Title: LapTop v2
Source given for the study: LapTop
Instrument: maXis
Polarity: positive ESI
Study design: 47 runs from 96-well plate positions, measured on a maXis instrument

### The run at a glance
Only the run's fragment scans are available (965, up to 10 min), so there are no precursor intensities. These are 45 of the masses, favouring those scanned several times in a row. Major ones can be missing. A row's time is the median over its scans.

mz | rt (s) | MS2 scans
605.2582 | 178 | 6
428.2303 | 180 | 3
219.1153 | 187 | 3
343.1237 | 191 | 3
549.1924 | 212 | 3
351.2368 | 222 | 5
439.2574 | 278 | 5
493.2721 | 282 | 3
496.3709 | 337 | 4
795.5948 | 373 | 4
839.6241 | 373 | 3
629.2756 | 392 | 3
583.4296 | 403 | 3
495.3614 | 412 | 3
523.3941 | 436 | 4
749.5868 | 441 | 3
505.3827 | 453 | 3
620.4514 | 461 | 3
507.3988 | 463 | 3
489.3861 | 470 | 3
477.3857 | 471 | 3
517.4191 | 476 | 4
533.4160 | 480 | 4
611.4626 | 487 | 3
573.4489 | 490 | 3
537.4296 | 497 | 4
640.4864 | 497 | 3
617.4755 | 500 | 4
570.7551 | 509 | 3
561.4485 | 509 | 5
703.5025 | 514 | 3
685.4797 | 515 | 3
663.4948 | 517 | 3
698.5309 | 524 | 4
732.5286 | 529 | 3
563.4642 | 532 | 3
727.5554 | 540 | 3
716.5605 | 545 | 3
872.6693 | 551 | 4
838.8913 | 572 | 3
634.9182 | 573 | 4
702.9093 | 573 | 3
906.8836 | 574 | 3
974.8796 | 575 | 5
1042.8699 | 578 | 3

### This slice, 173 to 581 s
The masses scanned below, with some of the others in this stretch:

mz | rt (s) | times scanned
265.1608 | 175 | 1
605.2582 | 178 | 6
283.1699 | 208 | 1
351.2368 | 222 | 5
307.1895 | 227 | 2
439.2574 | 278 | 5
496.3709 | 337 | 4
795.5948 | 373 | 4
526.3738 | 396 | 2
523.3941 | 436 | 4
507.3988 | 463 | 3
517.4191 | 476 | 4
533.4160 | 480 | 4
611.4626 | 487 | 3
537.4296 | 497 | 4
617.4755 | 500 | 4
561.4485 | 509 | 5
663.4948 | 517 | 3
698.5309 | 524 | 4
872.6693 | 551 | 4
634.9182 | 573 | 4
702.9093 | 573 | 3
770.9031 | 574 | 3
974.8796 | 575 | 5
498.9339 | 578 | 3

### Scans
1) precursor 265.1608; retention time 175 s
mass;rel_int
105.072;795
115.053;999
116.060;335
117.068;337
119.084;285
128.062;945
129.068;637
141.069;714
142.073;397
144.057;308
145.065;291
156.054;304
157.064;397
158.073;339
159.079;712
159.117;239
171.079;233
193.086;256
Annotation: Tentative composition C19H21O+.

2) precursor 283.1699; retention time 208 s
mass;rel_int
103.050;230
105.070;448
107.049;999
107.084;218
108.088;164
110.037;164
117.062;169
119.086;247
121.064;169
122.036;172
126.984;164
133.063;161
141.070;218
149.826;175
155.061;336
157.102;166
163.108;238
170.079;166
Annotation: Tentative composition C19H23O2+. Some main peaks are unassigned, so the spectrum may be mixed.

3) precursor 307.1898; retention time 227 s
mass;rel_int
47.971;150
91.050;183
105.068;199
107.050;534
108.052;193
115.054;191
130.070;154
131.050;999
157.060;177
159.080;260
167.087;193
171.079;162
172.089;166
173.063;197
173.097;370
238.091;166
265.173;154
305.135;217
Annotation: Fragment formulas: 159.080 C11H11O+, 131.050 C9H7O+, 107.050 C7H7O+. Tentative composition C18H27O4+. Some main peaks are unassigned, so the spectrum may be mixed.

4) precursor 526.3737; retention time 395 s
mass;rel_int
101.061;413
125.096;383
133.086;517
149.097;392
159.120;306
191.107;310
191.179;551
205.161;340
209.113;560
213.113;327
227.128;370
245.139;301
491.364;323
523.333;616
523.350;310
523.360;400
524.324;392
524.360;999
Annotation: Peaks explained: 191.179 C14H23+, 149.097 C10H13O+, 101.061 C5H9O2+. Tentative composition C29H52NO7+.

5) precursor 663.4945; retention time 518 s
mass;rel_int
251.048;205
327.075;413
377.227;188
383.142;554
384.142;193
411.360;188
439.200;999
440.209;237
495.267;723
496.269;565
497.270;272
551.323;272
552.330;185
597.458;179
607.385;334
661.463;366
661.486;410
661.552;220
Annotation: Tentative composition C36H68N2NaO7+. This spectrum alone may not be enough to confirm it. Some main peaks are unassigned, so the spectrum may be mixed.

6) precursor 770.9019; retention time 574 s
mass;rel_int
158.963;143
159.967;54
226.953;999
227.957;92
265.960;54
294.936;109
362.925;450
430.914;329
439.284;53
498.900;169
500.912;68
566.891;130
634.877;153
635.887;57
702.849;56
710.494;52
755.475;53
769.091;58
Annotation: Reads as salt cluster ion (C12H22O20P2Na8K+).

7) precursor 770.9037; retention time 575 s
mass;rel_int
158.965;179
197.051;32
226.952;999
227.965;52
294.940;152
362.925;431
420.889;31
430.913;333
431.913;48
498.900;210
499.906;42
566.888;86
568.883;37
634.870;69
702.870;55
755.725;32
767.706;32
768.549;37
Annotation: Reads as salt cluster ion (C12H22O20P2Na8K+).

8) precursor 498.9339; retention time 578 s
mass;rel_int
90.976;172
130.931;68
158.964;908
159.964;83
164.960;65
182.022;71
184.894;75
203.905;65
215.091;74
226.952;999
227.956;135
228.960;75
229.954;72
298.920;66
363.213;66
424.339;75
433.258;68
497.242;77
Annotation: Likely inorganic or metal-containing ion.

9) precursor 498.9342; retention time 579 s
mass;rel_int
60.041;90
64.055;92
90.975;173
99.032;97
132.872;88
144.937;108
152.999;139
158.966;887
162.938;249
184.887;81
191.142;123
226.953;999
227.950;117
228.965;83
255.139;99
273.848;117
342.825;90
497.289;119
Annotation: Likely inorganic or metal-containing ion.

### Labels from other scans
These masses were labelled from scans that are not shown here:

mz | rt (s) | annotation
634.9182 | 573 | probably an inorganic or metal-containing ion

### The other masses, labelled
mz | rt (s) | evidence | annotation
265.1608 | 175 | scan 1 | tentatively C19H21O+
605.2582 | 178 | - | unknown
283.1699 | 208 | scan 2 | tentatively C19H23O2+ (the spectrum may be mixed)
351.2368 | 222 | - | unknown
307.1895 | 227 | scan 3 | tentatively C18H27O4+ (the spectrum may be mixed)
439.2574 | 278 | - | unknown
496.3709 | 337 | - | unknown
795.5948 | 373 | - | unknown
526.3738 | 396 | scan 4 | tentatively C29H52NO7+
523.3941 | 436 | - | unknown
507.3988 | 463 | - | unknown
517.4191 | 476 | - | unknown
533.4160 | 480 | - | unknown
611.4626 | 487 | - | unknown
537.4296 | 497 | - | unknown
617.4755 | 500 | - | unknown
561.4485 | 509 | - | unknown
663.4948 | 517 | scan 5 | tentatively C36H68N2NaO7+ (the spectrum may be mixed)
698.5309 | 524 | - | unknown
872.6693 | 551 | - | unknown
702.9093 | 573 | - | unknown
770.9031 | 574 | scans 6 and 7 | probably a salt cluster ion
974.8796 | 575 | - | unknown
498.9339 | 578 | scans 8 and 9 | probably an inorganic or metal-containing ion